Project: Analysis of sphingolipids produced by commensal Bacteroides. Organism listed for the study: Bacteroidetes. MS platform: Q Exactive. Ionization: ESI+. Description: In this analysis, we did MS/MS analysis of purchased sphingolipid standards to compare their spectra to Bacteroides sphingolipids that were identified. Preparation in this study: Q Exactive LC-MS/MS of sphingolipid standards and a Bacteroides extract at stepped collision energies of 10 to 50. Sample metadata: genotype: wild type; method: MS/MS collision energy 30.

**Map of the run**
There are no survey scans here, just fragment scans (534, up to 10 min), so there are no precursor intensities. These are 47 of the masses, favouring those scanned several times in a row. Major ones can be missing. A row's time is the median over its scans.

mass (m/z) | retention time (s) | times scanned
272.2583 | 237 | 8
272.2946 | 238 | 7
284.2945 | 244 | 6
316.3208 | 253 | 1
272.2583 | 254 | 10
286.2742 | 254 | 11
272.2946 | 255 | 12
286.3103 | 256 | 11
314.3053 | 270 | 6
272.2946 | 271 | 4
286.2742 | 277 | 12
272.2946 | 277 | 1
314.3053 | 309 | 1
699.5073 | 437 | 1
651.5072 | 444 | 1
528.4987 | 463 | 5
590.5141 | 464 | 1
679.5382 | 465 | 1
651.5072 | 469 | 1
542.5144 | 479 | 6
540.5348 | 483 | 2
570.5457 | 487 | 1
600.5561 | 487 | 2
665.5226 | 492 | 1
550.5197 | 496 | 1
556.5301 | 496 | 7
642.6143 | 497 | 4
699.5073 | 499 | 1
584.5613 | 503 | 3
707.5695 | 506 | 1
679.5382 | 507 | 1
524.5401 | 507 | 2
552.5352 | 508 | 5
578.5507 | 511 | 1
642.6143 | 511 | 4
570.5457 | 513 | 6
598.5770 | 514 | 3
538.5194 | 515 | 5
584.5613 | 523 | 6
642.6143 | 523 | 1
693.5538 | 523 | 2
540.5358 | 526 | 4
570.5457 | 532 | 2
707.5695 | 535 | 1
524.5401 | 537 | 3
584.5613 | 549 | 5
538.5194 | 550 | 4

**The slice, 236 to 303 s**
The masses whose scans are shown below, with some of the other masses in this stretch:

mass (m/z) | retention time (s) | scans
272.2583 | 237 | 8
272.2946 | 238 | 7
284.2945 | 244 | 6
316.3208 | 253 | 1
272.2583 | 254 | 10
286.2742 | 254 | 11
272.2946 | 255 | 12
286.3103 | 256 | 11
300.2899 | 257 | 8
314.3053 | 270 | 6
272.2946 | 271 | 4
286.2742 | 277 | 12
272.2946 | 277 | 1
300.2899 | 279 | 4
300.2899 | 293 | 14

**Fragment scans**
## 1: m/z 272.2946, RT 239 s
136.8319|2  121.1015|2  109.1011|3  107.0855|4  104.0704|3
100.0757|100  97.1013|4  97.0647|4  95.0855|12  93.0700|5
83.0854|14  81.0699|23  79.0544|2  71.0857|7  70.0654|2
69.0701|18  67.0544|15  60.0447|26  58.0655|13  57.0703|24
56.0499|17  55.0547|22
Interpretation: The ion is C17H38NO+.
Annotated peaks:
m/z 55.0547 C4H7+
m/z 57.0703 C4H9+
m/z 67.0544 C5H7+
m/z 69.0701 C5H9+
m/z 71.0857 C5H11+
m/z 81.0699 C6H9+
m/z 83.0854 C6H11+
m/z 95.0855 C7H11+

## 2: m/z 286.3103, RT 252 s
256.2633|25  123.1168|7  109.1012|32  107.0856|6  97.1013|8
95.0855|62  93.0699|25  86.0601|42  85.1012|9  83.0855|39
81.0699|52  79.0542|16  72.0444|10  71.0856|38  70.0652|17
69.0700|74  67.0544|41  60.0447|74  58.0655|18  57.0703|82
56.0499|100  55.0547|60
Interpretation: The ion is C18H40NO+.
Annotated peaks:
m/z 55.0547 C4H7+
m/z 56.0499 C3H6N+
m/z 57.0703 C4H9+
m/z 58.0655 C3H8N+
m/z 60.0447 C2H6NO+
m/z 67.0544 C5H7+
m/z 69.0700 C5H9+
m/z 70.0652 C4H8N+
m/z 71.0856 C5H11+
m/z 81.0699 C6H9+
m/z 83.0855 C6H11+
m/z 85.1012 C6H13+
m/z 95.0855 C7H11+
m/z 97.1013 C7H13+
m/z 109.1012 C8H13+
m/z 123.1168 C9H15+
m/z 256.2633 C16H34NO+ (C2H6 lost)

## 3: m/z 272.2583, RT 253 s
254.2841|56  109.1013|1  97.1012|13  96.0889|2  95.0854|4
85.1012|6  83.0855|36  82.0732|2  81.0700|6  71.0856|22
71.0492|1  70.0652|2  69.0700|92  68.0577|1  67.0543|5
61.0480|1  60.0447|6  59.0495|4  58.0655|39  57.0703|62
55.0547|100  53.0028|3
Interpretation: The ion is C16H34NO2+.
Annotated peaks:
m/z 55.0547 C4H7+
m/z 57.0703 C4H9+
m/z 58.0655 C3H8N+
m/z 59.0495 C3H7O+
m/z 60.0447 C2H6NO+
m/z 67.0543 C5H7+
m/z 69.0700 C5H9+
m/z 71.0856 C5H11+
m/z 81.0700 C6H9+
m/z 83.0855 C6H11+ (C10H23NO2 lost)
m/z 85.1012 C6H13+ (C10H21NO2 lost)
m/z 95.0854 C7H11+
m/z 97.1012 C7H13+ (C9H21NO2 lost)

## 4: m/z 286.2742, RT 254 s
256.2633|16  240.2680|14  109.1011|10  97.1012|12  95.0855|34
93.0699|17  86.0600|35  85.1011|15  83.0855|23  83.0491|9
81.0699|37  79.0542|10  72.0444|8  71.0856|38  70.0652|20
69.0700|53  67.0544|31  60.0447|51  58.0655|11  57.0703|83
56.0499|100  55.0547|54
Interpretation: Likely formula C17H35NO2 ([M+H]+, ion C17H36NO2+).
Annotated peaks:
m/z 55.0547 C4H7+
m/z 56.0499 C3H6N+
m/z 57.0703 C4H9+
m/z 58.0655 C3H8N+
m/z 60.0447 C2H6NO+
m/z 67.0544 C5H7+
m/z 69.0700 C5H9+
m/z 70.0652 C4H8N+
m/z 71.0856 C5H11+
m/z 72.0444 C3H6NO+
m/z 79.0542 C6H7+
m/z 81.0699 C6H9+
m/z 83.0491 C5H7O+
m/z 83.0855 C6H11+
m/z 85.1011 C6H13+
m/z 86.0600 C4H8NO+
m/z 93.0699 C7H9+
m/z 95.0855 C7H11+
m/z 97.1012 C7H13+ (C10H23NO2 lost)
m/z 109.1011 C8H13+
m/z 240.2680 C16H34N+ (CH2O2 lost)
m/z 256.2633 C16H34NO+ (CH2O lost)

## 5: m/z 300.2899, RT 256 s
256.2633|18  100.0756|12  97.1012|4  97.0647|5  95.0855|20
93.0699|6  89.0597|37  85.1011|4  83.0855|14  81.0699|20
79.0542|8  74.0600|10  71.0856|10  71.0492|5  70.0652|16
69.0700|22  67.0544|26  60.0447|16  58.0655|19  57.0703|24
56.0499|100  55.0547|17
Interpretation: The ion is C18H38NO2+.
Annotated peaks:
m/z 55.0547 C4H7+
m/z 56.0499 C3H6N+
m/z 57.0703 C4H9+
m/z 58.0655 C3H8N+
m/z 60.0447 C2H6NO+
m/z 67.0544 C5H7+
m/z 69.0700 C5H9+
m/z 70.0652 C4H8N+
m/z 71.0492 C4H7O+
m/z 71.0856 C5H11+
m/z 74.0600 C3H8NO+
m/z 79.0542 C6H7+
m/z 81.0699 C6H9+
m/z 83.0855 C6H11+
m/z 85.1011 C6H13+
m/z 93.0699 C7H9+
m/z 95.0855 C7H11+
m/z 97.0647 C6H9O+
m/z 97.1012 C7H13+
m/z 100.0756 C5H10NO+
m/z 256.2633 C16H34NO+ (C2H4O lost)

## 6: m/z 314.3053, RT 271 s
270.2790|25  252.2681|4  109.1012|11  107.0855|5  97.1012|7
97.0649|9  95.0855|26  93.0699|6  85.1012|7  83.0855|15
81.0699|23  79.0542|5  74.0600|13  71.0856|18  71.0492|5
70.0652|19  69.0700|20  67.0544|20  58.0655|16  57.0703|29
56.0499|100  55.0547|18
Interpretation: The ion is C19H40NO2+.
Annotated peaks:
m/z 55.0547 C4H7+
m/z 56.0499 C3H6N+
m/z 57.0703 C4H9+
m/z 58.0655 C3H8N+
m/z 67.0544 C5H7+
m/z 69.0700 C5H9+
m/z 70.0652 C4H8N+
m/z 71.0492 C4H7O+
m/z 71.0856 C5H11+
m/z 74.0600 C3H8NO+
m/z 79.0542 C6H7+
m/z 81.0699 C6H9+
m/z 83.0855 C6H11+
m/z 85.1012 C6H13+
m/z 93.0699 C7H9+
m/z 95.0855 C7H11+
m/z 97.0649 C6H9O+
m/z 97.1012 C7H13+
m/z 107.0855 C8H11+
m/z 109.1012 C8H13+
m/z 252.2681 C17H34N+ (C2H6O2 lost)
m/z 270.2790 C17H36NO+ (C2H4O lost)

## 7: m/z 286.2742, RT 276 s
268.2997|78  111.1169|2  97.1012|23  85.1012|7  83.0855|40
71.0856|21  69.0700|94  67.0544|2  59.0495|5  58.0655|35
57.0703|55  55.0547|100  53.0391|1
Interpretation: Likely formula C17H35NO2 ([M+H]+, ion C17H36NO2+).
Annotated peaks:
m/z 55.0547 C4H7+
m/z 57.0703 C4H9+
m/z 58.0655 C3H8N+
m/z 59.0495 C3H7O+
m/z 69.0700 C5H9+
m/z 71.0856 C5H11+
m/z 83.0855 C6H11+
m/z 85.1012 C6H13+
m/z 97.1012 C7H13+ (C10H23NO2 lost)

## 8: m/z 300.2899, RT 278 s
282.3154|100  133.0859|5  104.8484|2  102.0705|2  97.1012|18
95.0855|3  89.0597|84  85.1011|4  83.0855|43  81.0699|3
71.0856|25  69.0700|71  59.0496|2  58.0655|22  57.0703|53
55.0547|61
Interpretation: The ion is C18H38NO2+.
Annotated peaks:
m/z 55.0547 C4H7+
m/z 57.0703 C4H9+
m/z 58.0655 C3H8N+
m/z 69.0700 C5H9+
m/z 71.0856 C5H11+
m/z 83.0855 C6H11+
m/z 85.1011 C6H13+
m/z 97.1012 C7H13+

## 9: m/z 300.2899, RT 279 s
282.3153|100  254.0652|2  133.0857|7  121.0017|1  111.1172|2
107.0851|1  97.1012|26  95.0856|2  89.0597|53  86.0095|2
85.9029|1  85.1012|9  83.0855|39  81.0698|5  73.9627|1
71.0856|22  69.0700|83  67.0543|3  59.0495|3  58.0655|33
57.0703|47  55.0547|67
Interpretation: The ion is C18H38NO2+.
Annotated peaks:
m/z 55.0547 C4H7+
m/z 57.0703 C4H9+
m/z 58.0655 C3H8N+
m/z 69.0700 C5H9+
m/z 71.0856 C5H11+
m/z 81.0698 C6H9+
m/z 83.0855 C6H11+
m/z 85.1012 C6H13+
m/z 97.1012 C7H13+

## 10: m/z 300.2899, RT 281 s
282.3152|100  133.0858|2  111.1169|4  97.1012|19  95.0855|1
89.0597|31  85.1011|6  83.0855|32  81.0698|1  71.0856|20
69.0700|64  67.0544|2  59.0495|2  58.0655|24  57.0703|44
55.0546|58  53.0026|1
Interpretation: The ion is C18H38NO2+.
Annotated peaks:
m/z 55.0546 C4H7+
m/z 57.0703 C4H9+
m/z 58.0655 C3H8N+
m/z 69.0700 C5H9+
m/z 71.0856 C5H11+
m/z 83.0855 C6H11+
m/z 85.1011 C6H13+
m/z 97.1012 C7H13+

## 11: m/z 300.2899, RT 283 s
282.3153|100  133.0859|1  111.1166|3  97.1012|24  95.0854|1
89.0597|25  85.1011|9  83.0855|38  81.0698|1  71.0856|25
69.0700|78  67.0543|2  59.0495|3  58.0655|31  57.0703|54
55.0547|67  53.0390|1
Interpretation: The ion is C18H38NO2+.
Annotated peaks:
m/z 55.0547 C4H7+
m/z 57.0703 C4H9+
m/z 58.0655 C3H8N+
m/z 69.0700 C5H9+
m/z 71.0856 C5H11+
m/z 83.0855 C6H11+
m/z 85.1011 C6H13+
m/z 97.1012 C7H13+

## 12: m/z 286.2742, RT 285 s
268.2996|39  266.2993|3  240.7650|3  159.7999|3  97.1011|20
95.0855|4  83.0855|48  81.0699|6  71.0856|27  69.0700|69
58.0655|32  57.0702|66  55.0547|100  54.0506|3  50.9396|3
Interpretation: Likely formula C17H35NO2 ([M+H]+, ion C17H36NO2+).
Annotated peaks:
m/z 55.0547 C4H7+
m/z 57.0702 C4H9+
m/z 58.0655 C3H8N+
m/z 69.0700 C5H9+
m/z 71.0856 C5H11+
m/z 81.0699 C6H9+
m/z 83.0855 C6H11+
m/z 95.0855 C7H11+
m/z 97.1011 C7H13+ (C10H23NO2 lost)

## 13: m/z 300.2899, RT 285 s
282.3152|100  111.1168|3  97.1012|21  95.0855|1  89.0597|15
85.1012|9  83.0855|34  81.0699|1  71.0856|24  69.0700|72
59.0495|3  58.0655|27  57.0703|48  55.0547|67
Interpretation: The ion is C18H38NO2+.
Annotated peaks:
m/z 55.0547 C4H7+
m/z 57.0703 C4H9+
m/z 58.0655 C3H8N+
m/z 69.0700 C5H9+
m/z 71.0856 C5H11+
m/z 83.0855 C6H11+
m/z 85.1012 C6H13+
m/z 97.1012 C7H13+

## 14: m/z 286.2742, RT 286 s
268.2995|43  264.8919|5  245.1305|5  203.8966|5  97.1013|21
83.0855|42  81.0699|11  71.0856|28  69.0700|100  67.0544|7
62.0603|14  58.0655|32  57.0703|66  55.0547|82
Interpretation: Likely formula C17H35NO2 ([M+H]+, ion C17H36NO2+).
Annotated peaks:
m/z 55.0547 C4H7+
m/z 57.0703 C4H9+
m/z 58.0655 C3H8N+
m/z 62.0603 C2H8NO+
m/z 67.0544 C5H7+
m/z 69.0700 C5H9+
m/z 71.0856 C5H11+
m/z 81.0699 C6H9+
m/z 83.0855 C6H11+
m/z 97.1013 C7H13+ (C10H23NO2 lost)

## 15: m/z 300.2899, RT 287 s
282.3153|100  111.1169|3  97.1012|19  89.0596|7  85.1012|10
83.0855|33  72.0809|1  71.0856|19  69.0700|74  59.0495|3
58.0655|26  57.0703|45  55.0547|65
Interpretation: The ion is C18H38NO2+.
Annotated peaks:
m/z 55.0547 C4H7+
m/z 57.0703 C4H9+
m/z 58.0655 C3H8N+
m/z 69.0700 C5H9+
m/z 71.0856 C5H11+
m/z 83.0855 C6H11+
m/z 85.1012 C6H13+
m/z 97.1012 C7H13+

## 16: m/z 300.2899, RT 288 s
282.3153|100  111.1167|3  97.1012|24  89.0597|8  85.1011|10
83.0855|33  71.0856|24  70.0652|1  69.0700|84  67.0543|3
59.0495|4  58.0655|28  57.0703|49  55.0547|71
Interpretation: The ion is C18H38NO2+.
Annotated peaks:
m/z 55.0547 C4H7+
m/z 57.0703 C4H9+
m/z 58.0655 C3H8N+
m/z 59.0495 C3H7O+
m/z 69.0700 C5H9+
m/z 71.0856 C5H11+
m/z 83.0855 C6H11+
m/z 85.1011 C6H13+
m/z 97.1012 C7H13+

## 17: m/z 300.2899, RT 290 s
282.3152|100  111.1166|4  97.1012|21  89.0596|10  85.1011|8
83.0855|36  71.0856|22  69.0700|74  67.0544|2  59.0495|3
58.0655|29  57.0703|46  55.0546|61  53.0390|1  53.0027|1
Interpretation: The ion is C18H38NO2+.
Annotated peaks:
m/z 55.0546 C4H7+
m/z 57.0703 C4H9+
m/z 58.0655 C3H8N+
m/z 69.0700 C5H9+
m/z 71.0856 C5H11+
m/z 83.0855 C6H11+
m/z 85.1011 C6H13+
m/z 97.1012 C7H13+
m/z 111.1166 C8H15+ (C10H23NO2 lost)

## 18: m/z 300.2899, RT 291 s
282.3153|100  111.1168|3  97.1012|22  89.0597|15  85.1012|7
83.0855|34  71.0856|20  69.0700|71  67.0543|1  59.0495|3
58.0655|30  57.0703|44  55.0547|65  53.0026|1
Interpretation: The ion is C18H38NO2+.
Annotated peaks:
m/z 55.0547 C4H7+
m/z 57.0703 C4H9+
m/z 58.0655 C3H8N+
m/z 69.0700 C5H9+
m/z 71.0856 C5H11+
m/z 83.0855 C6H11+
m/z 85.1012 C6H13+
m/z 97.1012 C7H13+

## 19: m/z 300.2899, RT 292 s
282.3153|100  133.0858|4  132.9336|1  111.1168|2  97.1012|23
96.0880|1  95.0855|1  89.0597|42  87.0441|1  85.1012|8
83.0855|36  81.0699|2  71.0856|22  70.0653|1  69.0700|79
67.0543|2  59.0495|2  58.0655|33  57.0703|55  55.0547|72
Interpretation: The ion is C18H38NO2+.
Annotated peaks:
m/z 55.0547 C4H7+
m/z 57.0703 C4H9+
m/z 58.0655 C3H8N+
m/z 69.0700 C5H9+
m/z 71.0856 C5H11+
m/z 83.0855 C6H11+
m/z 85.1012 C6H13+
m/z 97.1012 C7H13+

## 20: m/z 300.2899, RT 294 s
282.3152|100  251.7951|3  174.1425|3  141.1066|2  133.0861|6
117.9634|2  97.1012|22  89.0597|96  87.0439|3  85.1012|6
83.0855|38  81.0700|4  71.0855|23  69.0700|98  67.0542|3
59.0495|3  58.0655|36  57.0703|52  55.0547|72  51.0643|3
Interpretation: The ion is C18H38NO2+.
Annotated peaks:
m/z 55.0547 C4H7+
m/z 57.0703 C4H9+
m/z 58.0655 C3H8N+
m/z 69.0700 C5H9+
m/z 71.0855 C5H11+
m/z 83.0855 C6H11+
m/z 85.1012 C6H13+
m/z 97.1012 C7H13+

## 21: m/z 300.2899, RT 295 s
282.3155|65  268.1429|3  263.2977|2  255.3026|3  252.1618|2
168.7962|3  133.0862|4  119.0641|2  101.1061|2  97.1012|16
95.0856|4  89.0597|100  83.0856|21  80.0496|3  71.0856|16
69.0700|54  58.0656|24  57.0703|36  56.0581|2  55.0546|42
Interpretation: The ion is C18H38NO2+.
Annotated peaks:
m/z 55.0546 C4H7+
m/z 57.0703 C4H9+
m/z 58.0656 C3H8N+
m/z 69.0700 C5H9+
m/z 71.0856 C5H11+
m/z 83.0856 C6H11+
m/z 95.0856 C7H11+
m/z 97.1012 C7H13+

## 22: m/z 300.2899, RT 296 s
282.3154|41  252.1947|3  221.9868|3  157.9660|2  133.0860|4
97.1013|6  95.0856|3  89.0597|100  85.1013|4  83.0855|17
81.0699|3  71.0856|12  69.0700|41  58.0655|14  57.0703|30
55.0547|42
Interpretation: The ion is C18H38NO2+.
Possible structures (probability):
3-dehydro-sphinganine, CCCCCCCCCCCCCCCC(=O)C(N)CO as [M+H]+ (0.06)
N,N-bis(hydroxymethyl)hexadecan-1-amine oxide, CCCCCCCCCCCCCCCC[N+]([O-])(CO)CO as [M+H-H2O]+ (0.04)
something else (0.90)
Annotated peaks:
m/z 55.0547 C4H7+
m/z 57.0703 C4H9+
m/z 58.0655 C3H8N+
m/z 69.0700 C5H9+
m/z 71.0856 C5H11+
m/z 83.0855 C6H11+
m/z 97.1013 C7H13+

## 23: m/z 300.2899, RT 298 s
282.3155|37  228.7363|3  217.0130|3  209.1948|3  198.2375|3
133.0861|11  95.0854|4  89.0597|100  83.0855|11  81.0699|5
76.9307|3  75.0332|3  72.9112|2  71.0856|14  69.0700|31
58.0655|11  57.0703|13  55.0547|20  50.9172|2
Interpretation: The ion is C18H38NO2+.
Possible structures (probability):
3-dehydro-sphinganine, CCCCCCCCCCCCCCCC(=O)C(N)CO as [M+H]+ (0.06)
N,N-bis(hydroxymethyl)hexadecan-1-amine oxide, CCCCCCCCCCCCCCCC[N+]([O-])(CO)CO as [M+H-H2O]+ (0.04)
something else (0.90)
Annotated peaks:
m/z 55.0547 C4H7+
m/z 57.0703 C4H9+
m/z 58.0655 C3H8N+
m/z 69.0700 C5H9+
m/z 71.0856 C5H11+
m/z 81.0699 C6H9+
m/z 83.0855 C6H11+

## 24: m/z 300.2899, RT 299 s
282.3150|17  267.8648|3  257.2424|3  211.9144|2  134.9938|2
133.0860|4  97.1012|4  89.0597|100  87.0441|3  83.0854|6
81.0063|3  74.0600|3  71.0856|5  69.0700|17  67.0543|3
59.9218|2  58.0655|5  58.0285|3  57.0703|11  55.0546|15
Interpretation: The ion is C18H38NO2+.
Annotated peaks:
m/z 55.0546 C4H7+
m/z 57.0703 C4H9+
m/z 58.0655 C3H8N+
m/z 69.0700 C5H9+
m/z 71.0856 C5H11+
m/z 83.0854 C6H11+
m/z 97.1012 C7H13+

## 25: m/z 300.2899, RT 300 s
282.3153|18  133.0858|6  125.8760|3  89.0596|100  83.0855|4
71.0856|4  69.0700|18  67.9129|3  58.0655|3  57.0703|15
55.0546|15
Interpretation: The ion is C18H38NO2+.
Annotated peaks:
m/z 55.0546 C4H7+
m/z 57.0703 C4H9+
m/z 69.0700 C5H9+

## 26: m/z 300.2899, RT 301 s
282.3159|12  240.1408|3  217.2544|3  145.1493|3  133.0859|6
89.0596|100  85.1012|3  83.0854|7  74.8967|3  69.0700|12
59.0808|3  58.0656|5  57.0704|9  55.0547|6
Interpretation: The ion is C18H38NO2+.
Annotated peaks:
m/z 55.0547 C4H7+
m/z 57.0704 C4H9+
m/z 58.0656 C3H8N+
m/z 69.0700 C5H9+
m/z 83.0854 C6H11+

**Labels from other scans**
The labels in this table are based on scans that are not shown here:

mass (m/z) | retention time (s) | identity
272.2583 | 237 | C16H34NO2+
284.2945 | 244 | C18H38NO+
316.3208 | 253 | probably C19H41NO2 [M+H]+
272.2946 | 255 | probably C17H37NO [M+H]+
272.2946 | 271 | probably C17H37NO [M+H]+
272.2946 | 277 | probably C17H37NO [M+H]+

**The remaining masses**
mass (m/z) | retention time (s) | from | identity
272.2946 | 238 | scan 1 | C17H38NO+
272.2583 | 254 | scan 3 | C16H34NO2+
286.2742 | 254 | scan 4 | probably C17H35NO2 [M+H]+
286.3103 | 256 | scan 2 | C18H40NO+
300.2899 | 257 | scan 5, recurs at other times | C18H38NO2+ (perhaps background, or a peak's tail)
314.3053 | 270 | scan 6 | C19H40NO2+
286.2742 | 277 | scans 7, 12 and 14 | probably C17H35NO2 [M+H]+
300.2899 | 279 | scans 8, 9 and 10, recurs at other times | C18H38NO2+ (perhaps background, or a peak's tail)
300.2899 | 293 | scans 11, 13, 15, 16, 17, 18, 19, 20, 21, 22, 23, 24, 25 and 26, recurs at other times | C18H38NO2+ (perhaps background, or a peak's tail)